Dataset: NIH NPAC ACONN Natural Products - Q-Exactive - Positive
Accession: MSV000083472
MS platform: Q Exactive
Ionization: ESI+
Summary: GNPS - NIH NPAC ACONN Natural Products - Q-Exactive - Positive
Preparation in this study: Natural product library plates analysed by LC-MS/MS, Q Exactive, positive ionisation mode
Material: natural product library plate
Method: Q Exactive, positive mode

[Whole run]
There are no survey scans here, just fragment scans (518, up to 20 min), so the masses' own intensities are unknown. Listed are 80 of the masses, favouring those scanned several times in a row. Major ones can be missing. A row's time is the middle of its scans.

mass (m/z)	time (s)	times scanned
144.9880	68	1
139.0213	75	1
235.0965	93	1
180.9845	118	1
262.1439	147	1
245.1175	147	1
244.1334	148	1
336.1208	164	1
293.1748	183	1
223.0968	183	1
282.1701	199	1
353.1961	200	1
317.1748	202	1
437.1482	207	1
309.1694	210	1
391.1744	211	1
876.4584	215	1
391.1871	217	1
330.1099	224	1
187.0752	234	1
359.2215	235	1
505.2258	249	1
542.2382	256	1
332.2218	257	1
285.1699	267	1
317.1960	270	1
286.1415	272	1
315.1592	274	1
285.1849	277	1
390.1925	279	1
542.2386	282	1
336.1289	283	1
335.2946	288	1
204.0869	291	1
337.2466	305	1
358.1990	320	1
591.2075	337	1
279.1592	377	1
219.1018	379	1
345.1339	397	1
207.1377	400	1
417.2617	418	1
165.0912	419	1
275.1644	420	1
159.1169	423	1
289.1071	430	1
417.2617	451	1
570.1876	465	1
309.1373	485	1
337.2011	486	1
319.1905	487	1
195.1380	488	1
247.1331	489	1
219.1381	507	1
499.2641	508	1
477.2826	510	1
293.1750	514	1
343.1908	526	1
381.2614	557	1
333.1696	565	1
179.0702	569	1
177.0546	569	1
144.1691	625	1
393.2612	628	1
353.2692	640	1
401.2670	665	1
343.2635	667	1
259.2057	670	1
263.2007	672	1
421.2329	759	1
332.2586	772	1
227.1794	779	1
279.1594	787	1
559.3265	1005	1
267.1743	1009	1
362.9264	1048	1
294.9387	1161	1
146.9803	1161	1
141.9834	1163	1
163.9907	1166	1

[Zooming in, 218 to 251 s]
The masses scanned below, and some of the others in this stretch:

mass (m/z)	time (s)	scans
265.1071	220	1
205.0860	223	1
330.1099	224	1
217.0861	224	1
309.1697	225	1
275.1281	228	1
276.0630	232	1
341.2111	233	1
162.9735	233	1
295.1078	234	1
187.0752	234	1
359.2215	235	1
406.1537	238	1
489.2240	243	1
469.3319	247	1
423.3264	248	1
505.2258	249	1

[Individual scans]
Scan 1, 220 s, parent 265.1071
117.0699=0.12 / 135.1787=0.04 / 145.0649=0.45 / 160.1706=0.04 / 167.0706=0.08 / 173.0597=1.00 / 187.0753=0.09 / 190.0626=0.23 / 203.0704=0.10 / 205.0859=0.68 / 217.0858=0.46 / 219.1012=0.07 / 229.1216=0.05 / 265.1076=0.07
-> Composition C14H17O5+; not identified further. Confidence 1.00.
Peak formulas, by exact mass:
- 117.0699 = C9H9+ (loss of C5H8O5)
- 145.0649 = C10H9O+ (loss of C4H8O4)
- 167.0706 = C9H11O3+ (loss of C5H6O2)
- 173.0597 = C11H9O2+ (loss of C3H8O3)
- 187.0753 = C12H11O2+ (loss of C2H6O3)
- 190.0626 = C11H10O3+•
- 203.0704 = C12H11O3+ (loss of C2H6O2)
- 205.0859 = C12H13O3+ (loss of C2H4O2)
- 217.0858 = C13H13O3+ (loss of CH4O2)
- 219.1012 = C13H15O3+ (loss of CH2O2)
- 265.1076 = precursor

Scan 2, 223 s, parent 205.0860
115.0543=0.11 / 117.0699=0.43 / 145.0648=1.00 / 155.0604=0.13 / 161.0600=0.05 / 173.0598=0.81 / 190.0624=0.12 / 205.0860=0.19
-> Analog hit: Sinapyl alcohol | COc1cc(C=CCO)cc(OC)c1O | [M+H-H2O]+ | delta +12.0000 | +C. Ion formula C12H13O3+. The link is tentative.
Peak formulas, by exact mass:
- 115.0543 = C9H7+ (loss of C3H6O3)
- 117.0699 = C9H9+ (loss of C3H4O3)
- 145.0648 = C10H9O+ (loss of C2H4O2)
- 161.0600 = C10H9O2+ (loss of C2H4O)
- 173.0598 = C11H9O2+ (loss of CH4O)
- 205.0860 = precursor

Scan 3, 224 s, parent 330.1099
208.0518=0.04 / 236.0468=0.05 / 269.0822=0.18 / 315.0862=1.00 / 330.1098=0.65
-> Reads as metal adduct ion. Confidence 0.59.

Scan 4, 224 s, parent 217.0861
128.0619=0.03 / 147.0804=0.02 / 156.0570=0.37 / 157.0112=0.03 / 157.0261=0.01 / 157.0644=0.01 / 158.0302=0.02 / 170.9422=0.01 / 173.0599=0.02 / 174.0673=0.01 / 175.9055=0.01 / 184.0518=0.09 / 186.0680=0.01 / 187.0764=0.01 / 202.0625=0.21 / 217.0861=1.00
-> Composition C13H13O3+; not identified further. Confidence 1.00.
Peak formulas, by exact mass:
- 147.0804 = C10H11O+ (loss of C3H2O2)
- 156.0570 = C11H8O+•
- 173.0599 = C11H9O2+ (loss of C2H4O)
- 184.0518 = C12H8O2+•
- 202.0625 = C12H10O3+•
- 217.0861 = precursor

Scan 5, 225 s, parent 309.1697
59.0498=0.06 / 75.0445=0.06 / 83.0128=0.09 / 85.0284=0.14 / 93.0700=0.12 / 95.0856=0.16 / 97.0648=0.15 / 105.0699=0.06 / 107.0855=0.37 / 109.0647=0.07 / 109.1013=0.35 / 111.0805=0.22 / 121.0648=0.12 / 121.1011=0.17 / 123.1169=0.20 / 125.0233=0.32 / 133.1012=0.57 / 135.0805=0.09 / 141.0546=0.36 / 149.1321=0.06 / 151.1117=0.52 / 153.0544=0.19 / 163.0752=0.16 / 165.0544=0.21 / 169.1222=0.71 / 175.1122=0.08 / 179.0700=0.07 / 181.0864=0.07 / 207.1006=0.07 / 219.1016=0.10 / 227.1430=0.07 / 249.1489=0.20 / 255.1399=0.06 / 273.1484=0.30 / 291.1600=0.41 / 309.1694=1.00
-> Composition C17H25O5+; not identified further. Confidence 1.00.
Peak formulas, by exact mass:
- 59.0498 = C3H7O+
- 75.0445 = C3H7O2+
- 83.0128 = C4H3O2+
- 85.0284 = C4H5O2+
- 93.0700 = C7H9+
- 95.0856 = C7H11+
- 97.0648 = C6H9O+
- 105.0699 = C8H9+
- 107.0855 = C8H11+
- 109.0647 = C7H9O+
- 109.1013 = C8H13+
- 111.0805 = C7H11O+ (loss of C10H14O4)
- 121.0648 = C8H9O+ (loss of C9H16O4)
- 121.1011 = C9H13+ (loss of C8H12O5)
- 123.1169 = C9H15+ (loss of C8H10O5)
- 125.0233 = C6H5O3+ (loss of C11H20O2)
- 133.1012 = C10H13+ (loss of C7H12O5)
- 135.0805 = C9H11O+ (loss of C8H14O4)
- 141.0546 = C7H9O3+ (loss of C10H16O2)
- 149.1321 = C11H17+ (loss of C6H8O5)
- 151.1117 = C10H15O+ (loss of C7H10O4)
- 153.0544 = C8H9O3+ (loss of C9H16O2)
- 163.0752 = C10H11O2+ (loss of C7H14O3)
- 165.0544 = C9H9O3+ (loss of C8H16O2)
- 169.1222 = C10H17O2+ (loss of C7H8O3)
- 175.1122 = C12H15O+ (loss of C5H10O4)
- 179.0700 = C10H11O3+ (loss of C7H14O2)
- 181.0864 = C10H13O3+ (loss of C7H12O2)
- 219.1016 = C13H15O3+ (loss of C4H10O2)
- 227.1430 = C16H19O+
- 249.1489 = C15H21O3+ (loss of C2H4O2)
- 273.1484 = C17H21O3+ (loss of 2 H2O)
- 291.1600 = C17H23O4+ (loss of H2O)
- 309.1694 = precursor

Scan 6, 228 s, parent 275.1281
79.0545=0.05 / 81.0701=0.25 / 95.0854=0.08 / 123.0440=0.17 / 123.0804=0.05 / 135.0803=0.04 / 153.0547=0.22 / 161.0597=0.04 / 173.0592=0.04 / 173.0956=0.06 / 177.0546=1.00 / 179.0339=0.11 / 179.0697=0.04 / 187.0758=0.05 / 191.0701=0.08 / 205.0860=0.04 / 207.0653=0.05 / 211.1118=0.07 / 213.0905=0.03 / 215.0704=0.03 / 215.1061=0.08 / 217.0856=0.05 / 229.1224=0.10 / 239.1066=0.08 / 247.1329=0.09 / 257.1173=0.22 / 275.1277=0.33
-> Composition C16H19O4+; not identified further. Confidence 0.99.
Peak formulas, by exact mass:
- 79.0545 = C6H7+ (loss of C10H12O4)
- 81.0701 = C6H9+ (loss of C10H10O4)
- 95.0854 = C7H11+ (loss of C9H8O4)
- 123.0440 = C7H7O2+ (loss of C9H12O2)
- 123.0804 = C8H11O+ (loss of C8H8O3)
- 153.0547 = C8H9O3+ (loss of C8H10O)
- 173.0956 = C12H13O+ (loss of C4H6O3)
- 177.0546 = C10H9O3+ (loss of C6H10O)
- 179.0339 = C9H7O4+ (loss of C7H12)
- 179.0697 = C10H11O3+ (loss of C6H8O)
- 187.0758 = C12H11O2+ (loss of C4H8O2)
- 191.0701 = C11H11O3+ (loss of C5H8O)
- 207.0653 = C11H11O4+ (loss of C5H8)
- 211.1118 = C15H15O+ (loss of CH2O2 + H2O)
- 215.1061 = C14H15O2+ (loss of C2H4O2)
- 217.0856 = C13H13O3+ (loss of C3H6O)
- 229.1224 = C15H17O2+ (loss of CH2O2)
- 239.1066 = C16H15O2+ (loss of 2 H2O)
- 247.1329 = C15H19O3+ (loss of CO)
- 257.1173 = C16H17O3+ (loss of H2O)
- 275.1277 = precursor

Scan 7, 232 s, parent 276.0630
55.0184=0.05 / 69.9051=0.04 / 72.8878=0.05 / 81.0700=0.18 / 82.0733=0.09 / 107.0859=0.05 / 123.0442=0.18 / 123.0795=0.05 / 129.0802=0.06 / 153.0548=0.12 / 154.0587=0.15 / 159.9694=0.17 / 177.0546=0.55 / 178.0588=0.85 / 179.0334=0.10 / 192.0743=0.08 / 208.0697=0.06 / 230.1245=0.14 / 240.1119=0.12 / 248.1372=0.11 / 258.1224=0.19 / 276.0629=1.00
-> Small ions: 153.0548 C8H9O3+, 123.0442 C7H7O2+, 107.0859 C8H11+, 81.0700 C6H9+.

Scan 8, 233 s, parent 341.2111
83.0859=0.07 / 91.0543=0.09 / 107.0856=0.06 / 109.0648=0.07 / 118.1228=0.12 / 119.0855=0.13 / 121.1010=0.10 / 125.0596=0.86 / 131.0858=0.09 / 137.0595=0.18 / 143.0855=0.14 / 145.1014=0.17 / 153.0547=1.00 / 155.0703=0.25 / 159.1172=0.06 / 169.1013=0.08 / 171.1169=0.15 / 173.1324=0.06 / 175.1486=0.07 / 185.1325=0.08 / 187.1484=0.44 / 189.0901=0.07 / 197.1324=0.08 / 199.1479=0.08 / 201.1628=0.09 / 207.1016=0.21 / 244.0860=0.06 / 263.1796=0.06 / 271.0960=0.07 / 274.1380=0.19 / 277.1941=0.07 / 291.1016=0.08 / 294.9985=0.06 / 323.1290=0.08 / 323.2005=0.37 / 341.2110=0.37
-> Composition C22H29O3+; not identified further. Confidence 1.00.
Peak formulas, by exact mass:
- 83.0859 = C6H11+
- 91.0543 = C7H7+
- 107.0856 = C8H11+
- 109.0648 = C7H9O+
- 119.0855 = C9H11+
- 121.1010 = C9H13+
- 125.0596 = C7H9O2+
- 131.0858 = C10H11+
- 137.0595 = C8H9O2+
- 143.0855 = C11H11+ (loss of C11H18O3)
- 145.1014 = C11H13+ (loss of C11H16O3)
- 153.0547 = C8H9O3+ (loss of C14H20)
- 155.0703 = C8H11O3+ (loss of C14H18)
- 159.1172 = C12H15+ (loss of C10H14O3)
- 169.1013 = C13H13+ (loss of C9H16O3)
- 171.1169 = C13H15+ (loss of C9H14O3)
- 173.1324 = C13H17+ (loss of C9H12O3)
- 175.1486 = C13H19+ (loss of C9H10O3)
- 185.1325 = C14H17+ (loss of C8H12O3)
- 187.1484 = C14H19+ (loss of C8H10O3)
- 189.0901 = C12H13O2+ (loss of C10H16O)
- 197.1324 = C15H17+ (loss of C7H12O3)
- 199.1479 = C15H19+ (loss of C7H10O3)
- 201.1628 = C15H21+ (loss of C7H8O3)
- 207.1016 = C12H15O3+ (loss of C10H14)
- 263.1796 = C20H23+ (loss of C2H6O3)
- 277.1941 = C21H25+ (loss of CH2O2 + H2O)
- 323.2005 = C22H27O2+ (loss of H2O)
- 341.2110 = precursor

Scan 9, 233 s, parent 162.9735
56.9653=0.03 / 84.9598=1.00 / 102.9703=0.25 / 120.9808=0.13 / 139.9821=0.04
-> Reads as inorganic or metal-containing ion. Confidence 0.80.

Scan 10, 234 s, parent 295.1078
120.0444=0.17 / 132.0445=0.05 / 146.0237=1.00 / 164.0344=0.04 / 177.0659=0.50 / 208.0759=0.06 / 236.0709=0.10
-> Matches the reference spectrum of cyclopenin. Formula C17H14N2O3, ion [M+H]+, structure CN1C(=O)c2ccccc2NC(=O)C12OC2c1ccccc1. (Organoheterocyclic compounds > Benzodiazepines).
Peak formulas, by exact mass:
- 120.0444 = C7H6NO+ (loss of C10H9NO2)
- 132.0445 = C8H6NO+ (loss of C9H9NO2)
- 177.0659 = C9H9N2O2+ (loss of C8H6O)
- 208.0759 = C14H10NO+ (loss of C3H5NO2)
- 236.0709 = C15H10NO2+ (loss of C2H5NO)

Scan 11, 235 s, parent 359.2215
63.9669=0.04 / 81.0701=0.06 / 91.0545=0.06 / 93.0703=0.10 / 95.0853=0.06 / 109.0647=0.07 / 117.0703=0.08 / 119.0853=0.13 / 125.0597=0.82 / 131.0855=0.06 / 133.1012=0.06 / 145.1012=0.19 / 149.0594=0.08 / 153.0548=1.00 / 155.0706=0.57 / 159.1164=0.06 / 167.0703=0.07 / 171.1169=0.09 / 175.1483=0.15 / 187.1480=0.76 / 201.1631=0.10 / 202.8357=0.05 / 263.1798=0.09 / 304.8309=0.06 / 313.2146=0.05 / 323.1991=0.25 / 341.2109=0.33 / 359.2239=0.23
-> Composition C22H31O4+; not identified further. Confidence 1.00. Likely class: Prenol lipids.
Peak formulas, by exact mass:
- 81.0701 = C6H9+
- 91.0545 = C7H7+
- 93.0703 = C7H9+
- 95.0853 = C7H11+
- 109.0647 = C7H9O+
- 117.0703 = C9H9+
- 119.0853 = C9H11+
- 125.0597 = C7H9O2+
- 131.0855 = C10H11+
- 133.1012 = C10H13+
- 145.1012 = C11H13+
- 149.0594 = C9H9O2+
- 153.0548 = C8H9O3+
- 155.0706 = C8H11O3+
- 159.1164 = C12H15+
- 167.0703 = C9H11O3+ (loss of C13H20O)
- 171.1169 = C13H15+ (loss of C9H16O4)
- 175.1483 = C13H19+ (loss of C9H12O4)
- 187.1480 = C14H19+ (loss of C8H12O4)
- 201.1631 = C15H21+ (loss of C7H10O4)
- 263.1798 = C20H23+
- 341.2109 = C22H29O3+ (loss of H2O)
- 359.2239 = precursor

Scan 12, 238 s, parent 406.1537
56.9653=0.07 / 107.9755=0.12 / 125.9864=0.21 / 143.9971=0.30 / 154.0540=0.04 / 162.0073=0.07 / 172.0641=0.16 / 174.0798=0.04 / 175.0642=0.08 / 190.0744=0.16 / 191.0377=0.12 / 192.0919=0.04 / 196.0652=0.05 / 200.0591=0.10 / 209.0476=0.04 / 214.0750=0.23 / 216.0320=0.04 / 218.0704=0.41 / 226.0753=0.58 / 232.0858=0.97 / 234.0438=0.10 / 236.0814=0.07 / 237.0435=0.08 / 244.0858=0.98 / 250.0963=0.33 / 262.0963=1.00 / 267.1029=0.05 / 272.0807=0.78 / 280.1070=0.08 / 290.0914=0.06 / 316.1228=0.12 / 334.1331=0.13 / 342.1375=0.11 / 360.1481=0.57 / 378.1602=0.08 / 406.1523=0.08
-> Mass differences fit CH2O2 to 360.1481, CH2O2 + H2O to 342.1375.

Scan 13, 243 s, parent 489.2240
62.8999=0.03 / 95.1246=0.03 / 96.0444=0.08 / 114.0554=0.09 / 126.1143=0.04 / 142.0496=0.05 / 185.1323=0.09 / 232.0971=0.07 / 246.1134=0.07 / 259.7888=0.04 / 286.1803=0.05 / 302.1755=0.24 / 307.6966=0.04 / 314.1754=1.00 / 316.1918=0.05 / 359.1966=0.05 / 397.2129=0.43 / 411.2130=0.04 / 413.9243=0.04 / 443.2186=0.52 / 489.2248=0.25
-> Mass differences fit CH2O2 to 443.2186. Tentative formulas, best first: C25H33N2O8+, score 0.71. If right, neutral C25H32N2O8, [M+H]+. Under C25H33N2O8+: assigned ions: 443.2186 C24H31N2O6+, 397.2129 C23H29N2O4+, 359.1966 C20H27N2O4+, 316.1918 C19H26NO3+, 314.1754 C19H24NO3+, 302.1755 C18H24NO3+, 286.1803 C18H24NO2+, 246.1134 C14H16NO3+, 232.0971 C13H14NO3+, 185.1323 C14H17+, 142.0496 C6H8NO3+, 114.0554 C5H8NO2+, 96.0444 C5H6NO+.

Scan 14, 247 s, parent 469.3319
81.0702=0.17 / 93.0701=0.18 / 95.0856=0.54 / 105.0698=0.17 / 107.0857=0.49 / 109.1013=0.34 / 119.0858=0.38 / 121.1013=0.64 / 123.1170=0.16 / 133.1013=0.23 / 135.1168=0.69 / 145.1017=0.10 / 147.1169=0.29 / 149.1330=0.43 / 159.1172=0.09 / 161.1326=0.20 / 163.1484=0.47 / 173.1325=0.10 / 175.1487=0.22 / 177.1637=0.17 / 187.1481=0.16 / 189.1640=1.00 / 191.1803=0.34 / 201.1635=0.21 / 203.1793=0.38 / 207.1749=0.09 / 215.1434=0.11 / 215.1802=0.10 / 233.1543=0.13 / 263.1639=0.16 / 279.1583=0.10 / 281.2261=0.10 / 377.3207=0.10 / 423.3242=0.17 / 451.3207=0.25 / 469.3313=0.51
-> Likely formula C30H44O4 ([M+H]+, ion C30H45O4+). Confidence 0.73. Likely class: Prenol lipids.
Peak formulas, by exact mass:
- 81.0702 = C6H9+
- 93.0701 = C7H9+
- 95.0856 = C7H11+
- 105.0698 = C8H9+
- 107.0857 = C8H11+
- 109.1013 = C8H13+
- 119.0858 = C9H11+
- 121.1013 = C9H13+
- 123.1170 = C9H15+
- 133.1013 = C10H13+
- 135.1168 = C10H15+
- 145.1017 = C11H13+
- 147.1169 = C11H15+
- 149.1330 = C11H17+
- 159.1172 = C12H15+
- 161.1326 = C12H17+
- 163.1484 = C12H19+
- 173.1325 = C13H17+
- 175.1487 = C13H19+
- 177.1637 = C13H21+
- 187.1481 = C14H19+
- 189.1640 = C14H21+
- 191.1803 = C14H23+
- 201.1635 = C15H21+
- 203.1793 = C15H23+
- 207.1749 = C14H23O+
- 215.1434 = C15H19O+
- 215.1802 = C16H23+
- 233.1543 = C15H21O2+
- 263.1639 = C16H23O3+
- 279.1583 = C16H23O4+ (loss of C14H22)
- 281.2261 = C21H29+ (loss of C9H16O4)
- 377.3207 = C28H41+ (loss of C2H4O4)
- 451.3207 = C30H43O3+ (loss of H2O)
- 469.3313 = precursor

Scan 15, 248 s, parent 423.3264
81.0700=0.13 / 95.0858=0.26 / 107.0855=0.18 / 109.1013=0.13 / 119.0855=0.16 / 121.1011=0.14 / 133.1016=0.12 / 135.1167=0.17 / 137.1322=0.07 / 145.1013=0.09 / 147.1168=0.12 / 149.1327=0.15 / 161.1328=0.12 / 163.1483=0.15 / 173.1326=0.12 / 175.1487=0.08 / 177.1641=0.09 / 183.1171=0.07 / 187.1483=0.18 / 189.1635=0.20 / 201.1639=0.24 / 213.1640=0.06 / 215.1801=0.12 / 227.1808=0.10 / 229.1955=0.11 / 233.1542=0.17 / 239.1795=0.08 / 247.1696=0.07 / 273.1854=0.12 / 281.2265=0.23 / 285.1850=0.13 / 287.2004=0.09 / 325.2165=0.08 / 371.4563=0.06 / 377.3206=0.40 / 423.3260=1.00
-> Composition C29H43O2+; not identified further. Confidence 0.98.
Peak formulas, by exact mass:
- 81.0700 = C6H9+
- 95.0858 = C7H11+
- 107.0855 = C8H11+
- 109.1013 = C8H13+
- 119.0855 = C9H11+
- 121.1011 = C9H13+
- 133.1016 = C10H13+
- 135.1167 = C10H15+
- 137.1322 = C10H17+
- 145.1013 = C11H13+
- 147.1168 = C11H15+
- 149.1327 = C11H17+
- 161.1328 = C12H17+
- 163.1483 = C12H19+
- 173.1326 = C13H17+
- 175.1487 = C13H19+
- 177.1641 = C13H21+
- 183.1171 = C14H15+
- 187.1483 = C14H19+
- 189.1635 = C14H21+
- 201.1639 = C15H21+
- 213.1640 = C16H21+
- 215.1801 = C16H23+
- 229.1955 = C17H25+ (loss of C12H18O2)
- 233.1542 = C15H21O2+ (loss of C14H22)
- 239.1795 = C18H23+ (loss of C11H20O2)
- 247.1696 = C16H23O2+ (loss of C13H20)
- 273.1854 = C18H25O2+ (loss of C11H18)
- 281.2265 = C21H29+ (loss of C8H14O2)
- 285.1850 = C19H25O2+ (loss of C10H18)
- 287.2004 = C19H27O2+ (loss of C10H16)
- 325.2165 = C22H29O2+ (loss of C7H14)
- 377.3206 = C28H41+ (loss of CH2O2)
- 423.3260 = precursor

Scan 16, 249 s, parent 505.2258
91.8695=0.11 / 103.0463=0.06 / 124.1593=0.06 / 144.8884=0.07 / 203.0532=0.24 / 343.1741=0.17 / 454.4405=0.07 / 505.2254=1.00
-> Tentative composition C21H38NaO12+. Confidence 0.80.
Chance of each structure for C21H38O12 [M+Na]+:
- CC(C)CCCCCC(=O)OCC1OC(OC2OC(CO)C(O)C(O)C2O)C(O)C(O)C1O (5%)
- CCCCCCCCC(=O)OCC1OC(OC2C(CO)OC(O)C(O)C2O)C(O)C(O)C1O (5%)
- CCCCCCCCC(=O)OCC1OC(CO)(OC2OC(OC)C(O)C(O)C2O)C(O)C1O (4%)
- CCCCCCCCC(=O)OCC1(OC2OC(CO)C(O)C(O)C2O)OC(CO)C(O)C1O (in silico) (4%)
- not listed (82%)
Peak formulas, by exact mass:
- 203.0532 = C6H12NaO6+
- 343.1741 = C17H27O7+
- 505.2254 = precursor

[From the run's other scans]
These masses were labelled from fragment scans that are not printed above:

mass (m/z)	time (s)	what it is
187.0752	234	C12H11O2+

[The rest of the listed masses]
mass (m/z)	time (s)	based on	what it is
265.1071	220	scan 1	C14H17O5+
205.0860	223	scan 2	C12H13O3+
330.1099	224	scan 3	probably a metal adduct ion
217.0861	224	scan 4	C13H13O3+
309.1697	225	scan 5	C17H25O5+
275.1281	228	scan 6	C16H19O4+
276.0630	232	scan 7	unknown
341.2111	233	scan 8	C22H29O3+
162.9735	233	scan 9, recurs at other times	probably an inorganic or metal-containing ion (perhaps background, or a peak's tail)
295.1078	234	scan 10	putatively cyclopenin, C17H14N2O3 [M+H]+
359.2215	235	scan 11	C22H31O4+
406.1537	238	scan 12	unknown
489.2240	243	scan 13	unknown
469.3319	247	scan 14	probably C30H44O4 [M+H]+
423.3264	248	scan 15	C29H43O2+
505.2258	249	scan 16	tentatively C21H38NaO12+